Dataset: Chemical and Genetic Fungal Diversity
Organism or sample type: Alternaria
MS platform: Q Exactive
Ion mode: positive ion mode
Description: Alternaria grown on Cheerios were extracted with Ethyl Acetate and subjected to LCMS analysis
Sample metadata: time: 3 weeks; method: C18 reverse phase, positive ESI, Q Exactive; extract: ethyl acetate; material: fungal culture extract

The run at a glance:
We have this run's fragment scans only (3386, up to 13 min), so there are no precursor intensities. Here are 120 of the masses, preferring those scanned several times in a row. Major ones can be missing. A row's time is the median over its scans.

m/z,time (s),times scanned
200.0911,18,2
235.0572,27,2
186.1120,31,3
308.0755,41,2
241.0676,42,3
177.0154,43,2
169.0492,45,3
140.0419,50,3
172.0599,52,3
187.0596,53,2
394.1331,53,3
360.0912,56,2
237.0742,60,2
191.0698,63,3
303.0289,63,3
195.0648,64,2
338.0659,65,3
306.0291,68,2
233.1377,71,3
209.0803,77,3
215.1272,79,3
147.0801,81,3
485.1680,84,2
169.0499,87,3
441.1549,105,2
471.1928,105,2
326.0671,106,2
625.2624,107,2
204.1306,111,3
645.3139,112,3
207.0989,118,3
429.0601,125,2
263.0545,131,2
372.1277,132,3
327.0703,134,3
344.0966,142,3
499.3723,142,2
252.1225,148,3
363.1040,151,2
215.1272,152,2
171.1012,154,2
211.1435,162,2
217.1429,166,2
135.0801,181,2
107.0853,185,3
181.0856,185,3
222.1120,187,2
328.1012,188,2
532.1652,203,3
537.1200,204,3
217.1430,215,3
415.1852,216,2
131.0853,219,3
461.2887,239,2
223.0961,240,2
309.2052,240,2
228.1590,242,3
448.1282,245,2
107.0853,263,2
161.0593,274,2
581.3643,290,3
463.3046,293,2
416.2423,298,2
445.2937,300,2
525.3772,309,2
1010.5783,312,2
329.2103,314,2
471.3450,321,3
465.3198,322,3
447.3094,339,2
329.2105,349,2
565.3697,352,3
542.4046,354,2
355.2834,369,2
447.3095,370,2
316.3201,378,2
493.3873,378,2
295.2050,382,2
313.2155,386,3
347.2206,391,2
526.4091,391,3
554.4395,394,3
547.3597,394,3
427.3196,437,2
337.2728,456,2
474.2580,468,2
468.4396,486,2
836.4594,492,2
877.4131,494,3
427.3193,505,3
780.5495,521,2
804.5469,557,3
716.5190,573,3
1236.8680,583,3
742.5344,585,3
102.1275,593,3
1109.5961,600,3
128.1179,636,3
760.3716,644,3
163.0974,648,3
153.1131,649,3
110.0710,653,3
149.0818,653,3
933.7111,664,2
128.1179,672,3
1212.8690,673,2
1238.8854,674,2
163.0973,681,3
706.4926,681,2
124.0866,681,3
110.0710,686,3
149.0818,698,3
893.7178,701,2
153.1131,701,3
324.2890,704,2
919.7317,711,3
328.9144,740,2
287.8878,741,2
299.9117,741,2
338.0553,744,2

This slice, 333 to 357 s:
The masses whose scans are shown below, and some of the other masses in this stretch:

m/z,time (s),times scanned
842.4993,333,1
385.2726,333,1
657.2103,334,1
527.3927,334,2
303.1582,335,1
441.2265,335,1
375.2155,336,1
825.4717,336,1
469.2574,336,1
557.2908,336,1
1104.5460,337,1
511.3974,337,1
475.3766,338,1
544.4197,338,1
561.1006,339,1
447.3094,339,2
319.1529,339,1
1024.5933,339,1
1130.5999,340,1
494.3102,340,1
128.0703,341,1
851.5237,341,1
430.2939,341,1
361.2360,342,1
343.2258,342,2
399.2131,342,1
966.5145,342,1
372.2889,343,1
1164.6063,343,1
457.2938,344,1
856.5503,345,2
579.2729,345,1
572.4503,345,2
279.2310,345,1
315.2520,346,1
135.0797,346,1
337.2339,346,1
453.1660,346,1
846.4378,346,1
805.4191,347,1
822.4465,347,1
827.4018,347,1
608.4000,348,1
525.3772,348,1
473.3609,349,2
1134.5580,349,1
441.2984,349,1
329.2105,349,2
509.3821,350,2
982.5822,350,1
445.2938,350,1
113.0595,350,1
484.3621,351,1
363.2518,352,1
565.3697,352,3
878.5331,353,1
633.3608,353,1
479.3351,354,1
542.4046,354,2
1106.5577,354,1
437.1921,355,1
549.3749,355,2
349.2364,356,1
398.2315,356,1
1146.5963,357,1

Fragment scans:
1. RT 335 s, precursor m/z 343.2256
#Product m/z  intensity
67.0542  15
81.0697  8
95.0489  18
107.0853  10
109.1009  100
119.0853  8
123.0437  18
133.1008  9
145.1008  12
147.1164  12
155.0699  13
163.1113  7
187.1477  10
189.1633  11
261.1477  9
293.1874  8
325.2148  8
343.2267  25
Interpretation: Ion formula C22H31O3+; adduct and structure open. Estimated probability 1.00.
Assigned peaks: m/z 343.2267 C22H31O3+ (precursor); m/z 325.2148 C22H29O2+; m/z 261.1477 C16H21O3+; m/z 189.1633 C14H21+; m/z 187.1477 C14H19+; m/z 163.1113 C11H15O+; m/z 155.0699 C8H11O3+; m/z 147.1164 C11H15+; m/z 145.1008 C11H13+; m/z 133.1008 C10H13+; m/z 123.0437 C7H7O2+; m/z 119.0853 C9H11+; m/z 109.1009 C8H13+; m/z 107.0853 C8H11+; m/z 95.0489 C6H7O+; m/z 81.0697 C6H9+; m/z 67.0542 C5H7+

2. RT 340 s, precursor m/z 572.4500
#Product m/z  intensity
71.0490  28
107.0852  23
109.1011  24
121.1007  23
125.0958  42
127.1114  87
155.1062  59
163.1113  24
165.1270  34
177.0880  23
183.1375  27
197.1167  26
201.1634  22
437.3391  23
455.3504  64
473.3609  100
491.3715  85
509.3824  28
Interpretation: C32H62NO7+; most likely C32H58O7 as [M+NH4]+. No structure assigned. Estimated probability 0.95.
Assigned peaks: m/z 509.3824 C30H53O6+; m/z 491.3715 C30H51O5+; m/z 473.3609 C30H49O4+; m/z 455.3504 C30H47O3+; m/z 201.1634 C15H21+; m/z 197.1167 C11H17O3+; m/z 183.1375 C11H19O2+; m/z 165.1270 C11H17O+; m/z 163.1113 C11H15O+; m/z 155.1062 C9H15O2+; m/z 127.1114 C8H15O+; m/z 125.0958 C8H13O+; m/z 109.1011 C8H13+; m/z 107.0852 C8H11+; m/z 71.0490 C4H7O+

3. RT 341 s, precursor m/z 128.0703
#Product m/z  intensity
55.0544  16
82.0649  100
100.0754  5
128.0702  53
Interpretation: Ion formula C6H10NO2+; adduct and structure open. Estimated probability 1.00.
Assigned peaks: m/z 128.0702 C6H10NO2+ (precursor); m/z 100.0754 C5H10NO+; m/z 82.0649 C5H8N+; m/z 55.0544 C4H7+

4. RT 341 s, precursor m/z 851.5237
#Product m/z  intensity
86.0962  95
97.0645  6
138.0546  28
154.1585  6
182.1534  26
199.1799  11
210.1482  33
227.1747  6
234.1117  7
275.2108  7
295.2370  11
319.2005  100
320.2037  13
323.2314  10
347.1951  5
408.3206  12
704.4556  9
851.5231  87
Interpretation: Fragments with one fitting formula: 154.1585 C10H20N+, 138.0546 C7H8NO2+, 97.0645 C6H9O+, 86.0962 C5H12N+.

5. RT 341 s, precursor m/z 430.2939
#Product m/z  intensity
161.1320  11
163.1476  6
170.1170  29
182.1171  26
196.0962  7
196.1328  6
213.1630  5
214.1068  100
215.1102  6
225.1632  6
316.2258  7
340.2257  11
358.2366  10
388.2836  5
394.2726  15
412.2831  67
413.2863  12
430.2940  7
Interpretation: C26H39NO4, [M+H]+, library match (level 2). SMILES Oc1c(C(=O)C2C3C(C)CC(C)CC3C=CC2C2(C)OC2C)c(O)n(C)c1C(C)CC.
Assigned peaks: m/z 430.2940 C26H40NO4+ (precursor); m/z 412.2831 C26H38NO3+; m/z 394.2726 C26H36NO2+; m/z 388.2836 C24H38NO3+; m/z 358.2366 C22H32NO3+; m/z 340.2257 C22H30NO2+; m/z 316.2258 C20H30NO2+; m/z 225.1632 C17H21+; m/z 214.1068 C10H16NO4+; m/z 213.1630 C16H21+; m/z 196.1328 C11H18NO2+; m/z 196.0962 C10H14NO3+; m/z 182.1171 C10H16NO2+; m/z 170.1170 C9H16NO2+; m/z 163.1476 C12H19+; m/z 161.1320 C12H17+

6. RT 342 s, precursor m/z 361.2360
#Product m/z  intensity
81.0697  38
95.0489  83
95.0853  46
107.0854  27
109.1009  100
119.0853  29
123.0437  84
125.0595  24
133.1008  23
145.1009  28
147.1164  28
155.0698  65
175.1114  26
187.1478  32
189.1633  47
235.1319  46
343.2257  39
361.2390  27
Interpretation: Ion formula C22H33O4+; adduct and structure open. Estimated probability 1.00.
Assigned peaks: m/z 361.2390 C22H33O4+ (precursor); m/z 343.2257 C22H31O3+; m/z 235.1319 C14H19O3+; m/z 189.1633 C14H21+; m/z 187.1478 C14H19+; m/z 175.1114 C12H15O+; m/z 155.0698 C8H11O3+; m/z 147.1164 C11H15+; m/z 145.1009 C11H13+; m/z 133.1008 C10H13+; m/z 125.0595 C7H9O2+; m/z 123.0437 C7H7O2+; m/z 119.0853 C9H11+; m/z 109.1009 C8H13+; m/z 107.0854 C8H11+; m/z 95.0853 C7H11+; m/z 95.0489 C6H7O+; m/z 81.0697 C6H9+

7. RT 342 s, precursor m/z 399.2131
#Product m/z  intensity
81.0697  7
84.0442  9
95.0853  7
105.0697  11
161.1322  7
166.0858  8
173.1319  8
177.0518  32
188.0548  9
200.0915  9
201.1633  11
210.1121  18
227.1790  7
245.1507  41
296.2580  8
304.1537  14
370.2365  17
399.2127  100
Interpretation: C22H32NaO5+; most likely C22H32O5 as [M+Na]+. No structure assigned. Estimated probability 0.91.
Assigned peaks: m/z 399.2127 C22H32NaO5+ (precursor); m/z 245.1507 C14H22NaO2+; m/z 227.1790 C17H23+; m/z 201.1633 C15H21+; m/z 177.0518 C8H10NaO3+; m/z 173.1319 C13H17+; m/z 161.1322 C12H17+; m/z 105.0697 C8H9+; m/z 95.0853 C7H11+; m/z 81.0697 C6H9+

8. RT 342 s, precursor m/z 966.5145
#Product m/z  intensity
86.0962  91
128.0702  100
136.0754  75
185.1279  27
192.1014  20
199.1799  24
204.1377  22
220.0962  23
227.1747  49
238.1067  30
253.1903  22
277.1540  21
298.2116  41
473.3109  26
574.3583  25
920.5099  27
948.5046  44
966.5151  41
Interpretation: Neutral losses: H2O to 948.5046, CH2O2 to 920.5099. Fragments with one fitting formula: 136.0754 C8H10NO+, 128.0702 C6H10NO2+, 86.0962 C5H12N+.

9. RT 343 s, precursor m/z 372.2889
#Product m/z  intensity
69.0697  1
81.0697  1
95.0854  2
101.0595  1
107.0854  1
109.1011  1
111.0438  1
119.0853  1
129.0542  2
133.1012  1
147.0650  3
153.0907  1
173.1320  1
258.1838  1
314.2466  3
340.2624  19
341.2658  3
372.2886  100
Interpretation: Ion formula probably C24H38NO2+. Estimated probability 0.87.
Assigned peaks: m/z 372.2886 C24H38NO2+ (precursor); m/z 340.2624 C23H34NO+; m/z 314.2466 C21H32NO+; m/z 258.1838 C17H24NO+; m/z 173.1320 C13H17+; m/z 153.0907 C9H13O2+; m/z 133.1012 C10H13+; m/z 119.0853 C9H11+; m/z 111.0438 C6H7O2+; m/z 109.1011 C8H13+; m/z 107.0854 C8H11+; m/z 101.0595 C5H9O2+; m/z 95.0854 C7H11+; m/z 81.0697 C6H9+; m/z 69.0697 C5H9+

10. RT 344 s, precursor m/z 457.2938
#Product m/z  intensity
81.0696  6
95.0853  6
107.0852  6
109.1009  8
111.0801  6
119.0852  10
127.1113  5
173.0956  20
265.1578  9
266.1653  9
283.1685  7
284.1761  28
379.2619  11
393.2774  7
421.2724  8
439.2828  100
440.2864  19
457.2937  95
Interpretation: Ion formula C28H41O5+; adduct and structure open. Estimated probability 0.99.
Assigned peaks: m/z 457.2937 C28H41O5+ (precursor); m/z 439.2828 C28H39O4+; m/z 421.2724 C28H37O3+; m/z 393.2774 C27H37O2+; m/z 379.2619 C26H35O2+; m/z 284.1761 C19H24O2+•; m/z 283.1685 C19H23O2+; m/z 265.1578 C19H21O+; m/z 173.0956 C12H13O+; m/z 127.1113 C8H15O+; m/z 119.0852 C9H11+; m/z 111.0801 C7H11O+; m/z 109.1009 C8H13+; m/z 107.0852 C8H11+; m/z 95.0853 C7H11+; m/z 81.0696 C6H9+

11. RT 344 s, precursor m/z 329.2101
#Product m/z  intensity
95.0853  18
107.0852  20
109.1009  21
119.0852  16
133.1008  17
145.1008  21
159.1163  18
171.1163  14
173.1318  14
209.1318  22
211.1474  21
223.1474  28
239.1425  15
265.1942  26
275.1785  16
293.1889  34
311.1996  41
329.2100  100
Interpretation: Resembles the [M+H-H2O]+ spectrum of 5,9-dimethyltetracyclo[11.2.1.0,.0,]hexadecane-5,14-dicarboxylic acid (CC1(C(=O)O)CCCC2(C)C3CCC4CC3(CCC12)CC4C(=O)O, m/z 317.2111); the precursor differs by +C. That gives C21H29O3+. Treat the relationship as a lead only.
Assigned peaks: m/z 329.2100 C21H29O3+ (precursor); m/z 311.1996 C21H27O2+; m/z 293.1889 C21H25O+; m/z 275.1785 C21H23+; m/z 265.1942 C20H25+; m/z 223.1474 C17H19+; m/z 211.1474 C16H19+; m/z 209.1318 C16H17+; m/z 173.1318 C13H17+; m/z 171.1163 C13H15+; m/z 159.1163 C12H15+; m/z 145.1008 C11H13+; m/z 133.1008 C10H13+; m/z 119.0852 C9H11+; m/z 107.0852 C8H11+; m/z 95.0853 C7H11+

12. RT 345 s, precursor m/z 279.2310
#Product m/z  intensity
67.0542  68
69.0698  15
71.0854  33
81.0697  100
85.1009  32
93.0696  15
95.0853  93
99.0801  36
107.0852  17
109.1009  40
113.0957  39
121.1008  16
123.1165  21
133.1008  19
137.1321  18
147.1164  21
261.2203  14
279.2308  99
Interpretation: Ion formula C18H31O2+; adduct and structure open. Estimated probability 1.00.
Assigned peaks: m/z 279.2308 C18H31O2+ (precursor); m/z 261.2203 C18H29O+; m/z 147.1164 C11H15+; m/z 137.1321 C10H17+; m/z 133.1008 C10H13+; m/z 123.1165 C9H15+; m/z 113.0957 C7H13O+; m/z 109.1009 C8H13+; m/z 107.0852 C8H11+; m/z 99.0801 C6H11O+; m/z 95.0853 C7H11+; m/z 93.0696 C7H9+; m/z 85.1009 C6H13+; m/z 81.0697 C6H9+; m/z 71.0854 C5H11+; m/z 69.0698 C5H9+; m/z 67.0542 C5H7+

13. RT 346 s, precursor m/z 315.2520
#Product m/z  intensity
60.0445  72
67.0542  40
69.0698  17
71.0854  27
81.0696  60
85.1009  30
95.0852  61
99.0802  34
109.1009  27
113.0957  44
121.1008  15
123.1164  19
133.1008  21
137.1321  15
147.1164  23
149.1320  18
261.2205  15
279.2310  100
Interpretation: Tentatively the lipid FA 18:1;O2 (C18H34O4, [M+H]+). Estimated probability 0.58.
Assigned peaks: m/z 279.2310 C18H31O2+; m/z 261.2205 C18H29O+; m/z 149.1320 C11H17+; m/z 147.1164 C11H15+; m/z 137.1321 C10H17+; m/z 133.1008 C10H13+; m/z 123.1164 C9H15+; m/z 113.0957 C7H13O+; m/z 109.1009 C8H13+; m/z 99.0802 C6H11O+; m/z 95.0852 C7H11+; m/z 85.1009 C6H13+; m/z 81.0696 C6H9+; m/z 71.0854 C5H11+; m/z 69.0698 C5H9+; m/z 67.0542 C5H7+

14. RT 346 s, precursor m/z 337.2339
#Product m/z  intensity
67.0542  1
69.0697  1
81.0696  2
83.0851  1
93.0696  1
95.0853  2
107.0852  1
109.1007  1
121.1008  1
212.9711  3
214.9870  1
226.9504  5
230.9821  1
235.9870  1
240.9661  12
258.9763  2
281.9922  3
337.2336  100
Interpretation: Elutes with scan 13, and together they fit one molecule, C18H34O4, as [M+H]+ there and [M+Na]+ here. So this ion is probably C18H34NaO4+.

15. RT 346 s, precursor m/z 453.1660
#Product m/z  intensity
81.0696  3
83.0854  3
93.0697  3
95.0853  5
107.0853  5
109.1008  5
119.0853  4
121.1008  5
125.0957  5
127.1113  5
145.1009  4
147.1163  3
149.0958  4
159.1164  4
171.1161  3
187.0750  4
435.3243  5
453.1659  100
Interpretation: Ion formula probably C24H30KO6+. Estimated probability 0.68.
Assigned peaks: m/z 453.1659 C24H30KO6+ (precursor); m/z 187.0750 C12H11O2+; m/z 171.1161 C13H15+; m/z 159.1164 C12H15+; m/z 149.0958 C10H13O+; m/z 147.1163 C11H15+; m/z 145.1009 C11H13+; m/z 127.1113 C8H15O+; m/z 125.0957 C8H13O+; m/z 119.0853 C9H11+; m/z 109.1008 C8H13+; m/z 107.0853 C8H11+; m/z 95.0853 C7H11+; m/z 93.0697 C7H9+; m/z 83.0854 C6H11+; m/z 81.0696 C6H9+

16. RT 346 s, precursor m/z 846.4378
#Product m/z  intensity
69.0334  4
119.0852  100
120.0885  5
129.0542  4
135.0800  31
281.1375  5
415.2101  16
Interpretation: [2M+NH4]+ of C24H30O6; a weak lead is Dimethyldibenzylidene sorbitol, Cc1ccc(C2OC3COC(c4ccc(C)c(C)c4)OC3C(C(O)CO)O2)cc1C or something close to it. This ion alone may not settle the call. Estimated probability 0.57.
Assigned peaks: m/z 415.2101 C24H31O6+; m/z 281.1375 C15H21O5+; m/z 135.0800 C9H11O+; m/z 129.0542 C6H9O3+; m/z 119.0852 C9H11+; m/z 69.0334 C4H5O+

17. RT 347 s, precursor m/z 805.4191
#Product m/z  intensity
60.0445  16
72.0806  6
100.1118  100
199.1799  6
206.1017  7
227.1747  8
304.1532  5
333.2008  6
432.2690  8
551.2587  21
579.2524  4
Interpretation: Fragments with one fitting formula: 100.1118 C6H14N+, 72.0806 C4H10N+, 60.0445 C2H6NO+.

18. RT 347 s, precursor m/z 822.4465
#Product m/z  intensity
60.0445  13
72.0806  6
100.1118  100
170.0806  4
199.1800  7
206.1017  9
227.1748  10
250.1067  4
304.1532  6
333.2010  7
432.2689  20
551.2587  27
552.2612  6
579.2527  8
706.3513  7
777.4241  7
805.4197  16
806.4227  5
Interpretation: Neutral losses: NH3 to 805.4197. Fragments with one fitting formula: 100.1118 C6H14N+, 72.0806 C4H10N+, 60.0445 C2H6NO+.

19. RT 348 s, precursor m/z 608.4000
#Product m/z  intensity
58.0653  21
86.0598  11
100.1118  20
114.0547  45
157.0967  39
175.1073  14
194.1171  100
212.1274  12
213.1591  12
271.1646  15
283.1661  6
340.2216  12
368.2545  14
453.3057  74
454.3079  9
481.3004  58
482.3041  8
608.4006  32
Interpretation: C31H54N5O7+; most likely C31H53N5O7 as [M+H]+. No structure assigned. Estimated probability 1.00.
Assigned peaks: m/z 608.4006 C31H54N5O7+ (precursor); m/z 481.3004 C24H41N4O6+; m/z 453.3057 C23H41N4O5+; m/z 340.2216 C17H30N3O4+; m/z 271.1646 C13H23N2O4+; m/z 213.1591 C11H21N2O2+; m/z 212.1274 C11H18NO3+; m/z 194.1171 C11H16NO2+; m/z 175.1073 C7H15N2O3+; m/z 157.0967 C7H13N2O2+; m/z 114.0547 C5H8NO2+; m/z 100.1118 C6H14N+; m/z 86.0598 C4H8NO+; m/z 58.0653 C3H8N+
Possible structures for C31H53N5O7 [M+H]+ (probability): 0.07 CCC(C)C1NC(=O)C2CCCN2C(=O)C(C(C)CC)OC(=O)CCNC(=O)C(C)N(C)C(=O)C(C(C)CC)N(C)C1=O; 0.06 CCC(C)C1N=C(O)C2CCCN2C(=O)C(CC(C)C)OC(=O)CCN=C(O)C(C)N(C)C(=O)C(C(C)CC)N(C)C1=O; 0.87 not listed

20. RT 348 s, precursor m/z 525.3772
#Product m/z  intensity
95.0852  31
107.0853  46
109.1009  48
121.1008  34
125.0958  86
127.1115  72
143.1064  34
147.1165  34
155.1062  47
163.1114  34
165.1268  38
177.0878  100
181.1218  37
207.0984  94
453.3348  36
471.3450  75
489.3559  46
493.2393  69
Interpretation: C30H53O7+; most likely C30H52O7 as [M+H]+. No structure assigned. Estimated probability 0.93. Class: Prenol lipids.
Assigned peaks: m/z 489.3559 C30H49O5+; m/z 471.3450 C30H47O4+; m/z 453.3348 C30H45O3+; m/z 181.1218 C11H17O2+; m/z 165.1268 C11H17O+; m/z 163.1114 C11H15O+; m/z 155.1062 C9H15O2+; m/z 147.1165 C11H15+; m/z 143.1064 C8H15O2+; m/z 127.1115 C8H15O+; m/z 125.0958 C8H13O+; m/z 109.1009 C8H13+; m/z 107.0853 C8H11+; m/z 95.0852 C7H11+
Possible structures for C30H52O7 [M+H]+ (probability): 0.08 Pseudodehydrothyrsiferol, C=C(CCC(O)C1(C)CCC(C(C)(C)O)O1)C1CCC2OC(C3(C)CCC(C(C)(C)O)O3)CCC2(C)O1; 0.03 CC(CO)C1CCC(C)(C2CCC(C)(C3CCC(C4(C)CCC(C5(C)CCC(C(C)(C)O)O5)O4)O3)O2)O1; 0.89 not listed

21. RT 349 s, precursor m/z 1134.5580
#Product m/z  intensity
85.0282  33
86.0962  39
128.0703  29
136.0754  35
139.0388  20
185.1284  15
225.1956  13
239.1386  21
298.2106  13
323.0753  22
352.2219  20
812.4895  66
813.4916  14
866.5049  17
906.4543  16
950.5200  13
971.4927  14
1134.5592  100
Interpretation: Fragments with one fitting formula: 139.0388 C7H7O3+, 136.0754 C8H10NO+, 128.0703 C6H10NO2+, 86.0962 C5H12N+, 85.0282 C4H5O2+.

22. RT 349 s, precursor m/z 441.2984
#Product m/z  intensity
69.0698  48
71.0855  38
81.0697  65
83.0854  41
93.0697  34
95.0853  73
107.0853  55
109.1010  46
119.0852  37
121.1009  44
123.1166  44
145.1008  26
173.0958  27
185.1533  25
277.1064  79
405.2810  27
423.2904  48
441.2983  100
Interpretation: Ion formula probably C28H41O4+. Estimated probability 0.63.
Assigned peaks: m/z 441.2983 C28H41O4+ (precursor); m/z 185.1533 C11H21O2+; m/z 173.0958 C12H13O+; m/z 145.1008 C11H13+; m/z 123.1166 C9H15+; m/z 119.0852 C9H11+; m/z 109.1010 C8H13+; m/z 107.0853 C8H11+; m/z 95.0853 C7H11+; m/z 93.0697 C7H9+; m/z 83.0854 C6H11+; m/z 81.0697 C6H9+; m/z 71.0855 C5H11+; m/z 69.0698 C5H9+

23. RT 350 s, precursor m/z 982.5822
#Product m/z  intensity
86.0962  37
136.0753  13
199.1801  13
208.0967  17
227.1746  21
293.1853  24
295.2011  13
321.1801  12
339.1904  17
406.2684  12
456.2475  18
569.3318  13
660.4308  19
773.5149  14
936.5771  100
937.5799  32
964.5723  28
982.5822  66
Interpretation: Neutral losses: H2O to 964.5723, CH2O2 to 936.5771. Fragments with one fitting formula: 136.0753 C8H10NO+, 86.0962 C5H12N+.

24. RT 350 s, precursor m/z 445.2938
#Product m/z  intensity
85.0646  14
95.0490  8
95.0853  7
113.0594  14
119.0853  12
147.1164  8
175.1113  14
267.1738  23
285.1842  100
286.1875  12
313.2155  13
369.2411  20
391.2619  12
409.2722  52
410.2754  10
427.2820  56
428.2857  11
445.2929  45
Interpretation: Ion formula C27H41O5+; adduct and structure open. Estimated probability 1.00.
Assigned peaks: m/z 445.2929 C27H41O5+ (precursor); m/z 427.2820 C27H39O4+; m/z 409.2722 C27H37O3+; m/z 391.2619 C27H35O2+; m/z 369.2411 C24H33O3+; m/z 313.2155 C21H29O2+; m/z 285.1842 C19H25O2+; m/z 267.1738 C19H23O+; m/z 175.1113 C12H15O+; m/z 147.1164 C11H15+; m/z 119.0853 C9H11+; m/z 113.0594 C6H9O2+; m/z 95.0853 C7H11+; m/z 95.0490 C6H7O+; m/z 85.0646 C5H9O+

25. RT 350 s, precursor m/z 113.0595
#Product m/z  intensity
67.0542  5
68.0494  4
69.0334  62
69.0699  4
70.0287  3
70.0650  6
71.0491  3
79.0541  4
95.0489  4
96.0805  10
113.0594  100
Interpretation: Tentatively (Hydroxyethyl)methacrylate, C=C(C)C(=O)OCCO (C6H10O3, [M+H-H2O]+). Estimated probability 0.67.
Assigned peaks: m/z 113.0594 C6H9O2+ (precursor); m/z 95.0489 C6H7O+; m/z 71.0491 C4H7O+; m/z 69.0699 C5H9+; m/z 69.0334 C4H5O+; m/z 67.0542 C5H7+
Possible structures for C6H10O3 [M+H-H2O]+ (probability): 0.67 (Hydroxyethyl)methacrylate, C=C(C)C(=O)OCCO; 0.33 not listed

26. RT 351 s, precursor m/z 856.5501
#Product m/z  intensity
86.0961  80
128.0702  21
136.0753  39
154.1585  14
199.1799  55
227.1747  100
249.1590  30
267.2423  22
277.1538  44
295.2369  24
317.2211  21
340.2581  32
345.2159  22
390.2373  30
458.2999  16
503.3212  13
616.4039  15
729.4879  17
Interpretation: Fragments with one fitting formula: 154.1585 C10H20N+, 136.0753 C8H10NO+, 128.0702 C6H10NO2+, 86.0961 C5H12N+.

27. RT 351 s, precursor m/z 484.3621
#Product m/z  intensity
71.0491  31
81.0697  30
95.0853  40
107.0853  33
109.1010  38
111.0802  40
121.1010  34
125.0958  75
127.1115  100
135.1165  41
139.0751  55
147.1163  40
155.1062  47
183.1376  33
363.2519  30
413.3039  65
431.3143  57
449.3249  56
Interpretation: C27H50NO6+; most likely C27H46O6 as [M+NH4]+. No structure assigned. Estimated probability 0.99.
Assigned peaks: m/z 449.3249 C27H45O5+; m/z 431.3143 C27H43O4+; m/z 413.3039 C27H41O3+; m/z 183.1376 C11H19O2+; m/z 155.1062 C9H15O2+; m/z 147.1163 C11H15+; m/z 139.0751 C8H11O2+; m/z 135.1165 C10H15+; m/z 127.1115 C8H15O+; m/z 125.0958 C8H13O+; m/z 111.0802 C7H11O+; m/z 109.1010 C8H13+; m/z 107.0853 C8H11+; m/z 95.0853 C7H11+; m/z 81.0697 C6H9+; m/z 71.0491 C4H7O+

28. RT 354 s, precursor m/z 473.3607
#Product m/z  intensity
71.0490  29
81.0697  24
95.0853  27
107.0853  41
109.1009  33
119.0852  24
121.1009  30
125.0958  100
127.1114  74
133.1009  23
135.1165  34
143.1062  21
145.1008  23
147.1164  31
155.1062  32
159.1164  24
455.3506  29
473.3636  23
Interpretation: Ion formula C30H49O4+; adduct and structure open. Estimated probability 1.00.
Assigned peaks: m/z 473.3636 C30H49O4+ (precursor); m/z 455.3506 C30H47O3+; m/z 159.1164 C12H15+; m/z 155.1062 C9H15O2+; m/z 147.1164 C11H15+; m/z 145.1008 C11H13+; m/z 143.1062 C8H15O2+; m/z 135.1165 C10H15+; m/z 133.1009 C10H13+; m/z 127.1114 C8H15O+; m/z 125.0958 C8H13O+; m/z 119.0852 C9H11+; m/z 109.1009 C8H13+; m/z 107.0853 C8H11+; m/z 95.0853 C7H11+; m/z 81.0697 C6H9+; m/z 71.0490 C4H7O+

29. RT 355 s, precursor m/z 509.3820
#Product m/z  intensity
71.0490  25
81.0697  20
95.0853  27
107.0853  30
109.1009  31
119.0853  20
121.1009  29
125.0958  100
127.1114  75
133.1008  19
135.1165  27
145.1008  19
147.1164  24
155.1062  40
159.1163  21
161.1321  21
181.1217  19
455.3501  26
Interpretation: C30H53O6+; most likely C30H52O6 as [M+H]+. No structure assigned. Estimated probability 0.85.
Assigned peaks: m/z 455.3501 C30H47O3+; m/z 181.1217 C11H17O2+; m/z 161.1321 C12H17+; m/z 159.1163 C12H15+; m/z 155.1062 C9H15O2+; m/z 147.1164 C11H15+; m/z 145.1008 C11H13+; m/z 135.1165 C10H15+; m/z 133.1008 C10H13+; m/z 127.1114 C8H15O+; m/z 125.0958 C8H13O+; m/z 119.0853 C9H11+; m/z 109.1009 C8H13+; m/z 107.0853 C8H11+; m/z 95.0853 C7H11+; m/z 81.0697 C6H9+; m/z 71.0490 C4H7O+

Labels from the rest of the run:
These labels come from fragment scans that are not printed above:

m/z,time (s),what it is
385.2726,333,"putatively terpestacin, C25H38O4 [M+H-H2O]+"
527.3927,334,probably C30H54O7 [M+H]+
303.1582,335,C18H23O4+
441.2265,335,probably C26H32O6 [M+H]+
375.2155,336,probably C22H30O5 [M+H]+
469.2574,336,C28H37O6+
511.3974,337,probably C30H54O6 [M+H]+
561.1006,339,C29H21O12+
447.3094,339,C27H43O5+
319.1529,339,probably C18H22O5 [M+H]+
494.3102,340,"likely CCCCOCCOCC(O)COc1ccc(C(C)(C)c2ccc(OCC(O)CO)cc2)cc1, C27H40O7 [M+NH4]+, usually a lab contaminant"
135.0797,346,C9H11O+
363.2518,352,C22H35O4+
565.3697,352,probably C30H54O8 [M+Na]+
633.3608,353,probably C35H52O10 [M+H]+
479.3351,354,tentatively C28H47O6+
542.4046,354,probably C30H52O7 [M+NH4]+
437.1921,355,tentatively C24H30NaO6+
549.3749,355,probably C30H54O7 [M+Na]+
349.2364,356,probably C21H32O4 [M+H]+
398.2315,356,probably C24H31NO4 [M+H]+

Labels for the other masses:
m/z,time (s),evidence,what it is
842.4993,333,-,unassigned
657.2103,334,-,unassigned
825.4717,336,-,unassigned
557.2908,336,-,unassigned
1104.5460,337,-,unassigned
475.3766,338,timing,probably [M+H-2H2O]+ of the molecule that gives 511.3974 (C30H54O6)
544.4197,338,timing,probably [M+NH4]+ of the molecule that gives 527.3927 (C30H54O7)
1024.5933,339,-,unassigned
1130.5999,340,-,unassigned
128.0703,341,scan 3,C6H10NO2+
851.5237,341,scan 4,unassigned
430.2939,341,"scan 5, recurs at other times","putatively CCC(C)c1c(O)c(C(=O)C2C3C(C)CC(C)CC3C=CC2C2(C)OC2C)c(O)n1C, C26H39NO4 [M+H]+ (perhaps background, or a peak's tail)"
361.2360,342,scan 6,C22H33O4+
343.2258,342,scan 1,C22H31O3+
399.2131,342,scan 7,probably C22H32O5 [M+Na]+
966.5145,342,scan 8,unassigned
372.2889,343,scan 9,tentatively C24H38NO2+
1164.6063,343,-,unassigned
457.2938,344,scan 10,C28H41O5+
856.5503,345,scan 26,unassigned
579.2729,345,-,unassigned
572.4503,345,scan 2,probably C32H58O7 [M+NH4]+
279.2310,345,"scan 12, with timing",probably [M+H-2H2O]+ of the molecule that gives 315.2520 (tentatively FA 18:1;O2)
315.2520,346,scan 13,"tentatively FA 18:1;O2, C18H34O4 [M+H]+"
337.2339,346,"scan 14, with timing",probably [M+Na]+ of the molecule that gives 315.2520 (tentatively FA 18:1;O2)
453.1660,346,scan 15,tentatively C24H30KO6+
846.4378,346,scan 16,"tentatively Dimethyldibenzylidene sorbitol or an isomer, C24H30O6 [2M+NH4]+"
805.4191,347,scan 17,unassigned
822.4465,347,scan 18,unassigned
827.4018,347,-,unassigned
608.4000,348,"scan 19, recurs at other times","probably C31H53N5O7 [M+H]+ (perhaps background, or a peak's tail)"
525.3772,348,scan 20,probably C30H52O7 [M+H]+
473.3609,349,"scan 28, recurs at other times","C30H49O4+ (perhaps background, or a peak's tail)"
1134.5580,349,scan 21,unassigned
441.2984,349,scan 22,tentatively C28H41O4+
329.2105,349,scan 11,C21H29O3+
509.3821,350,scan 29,probably C30H52O6 [M+H]+
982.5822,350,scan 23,unassigned
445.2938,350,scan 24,C27H41O5+
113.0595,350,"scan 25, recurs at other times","tentatively (Hydroxyethyl)methacrylate, C6H10O3 [M+H-H2O]+, usually a lab contaminant (perhaps background, or a peak's tail)"
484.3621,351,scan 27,probably C27H46O6 [M+NH4]+
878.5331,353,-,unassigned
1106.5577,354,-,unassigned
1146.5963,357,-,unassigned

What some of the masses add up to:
- At 334 s, 2 masses probably come from one molecule, C30H54O7: 527.3927 [M+H]+ and 544.4197 [M+NH4]+.
- At 337 s, 2 masses probably come from one molecule, C30H54O6: 511.3974 [M+H]+ and 475.3766 [M+H-2H2O]+.
- At 346 s, 3 masses probably come from one molecule, tentatively FA 18:1;O2 (C18H34O4): 315.2520 [M+H]+, 337.2339 [M+Na]+ and 279.2310 [M+H-2H2O]+.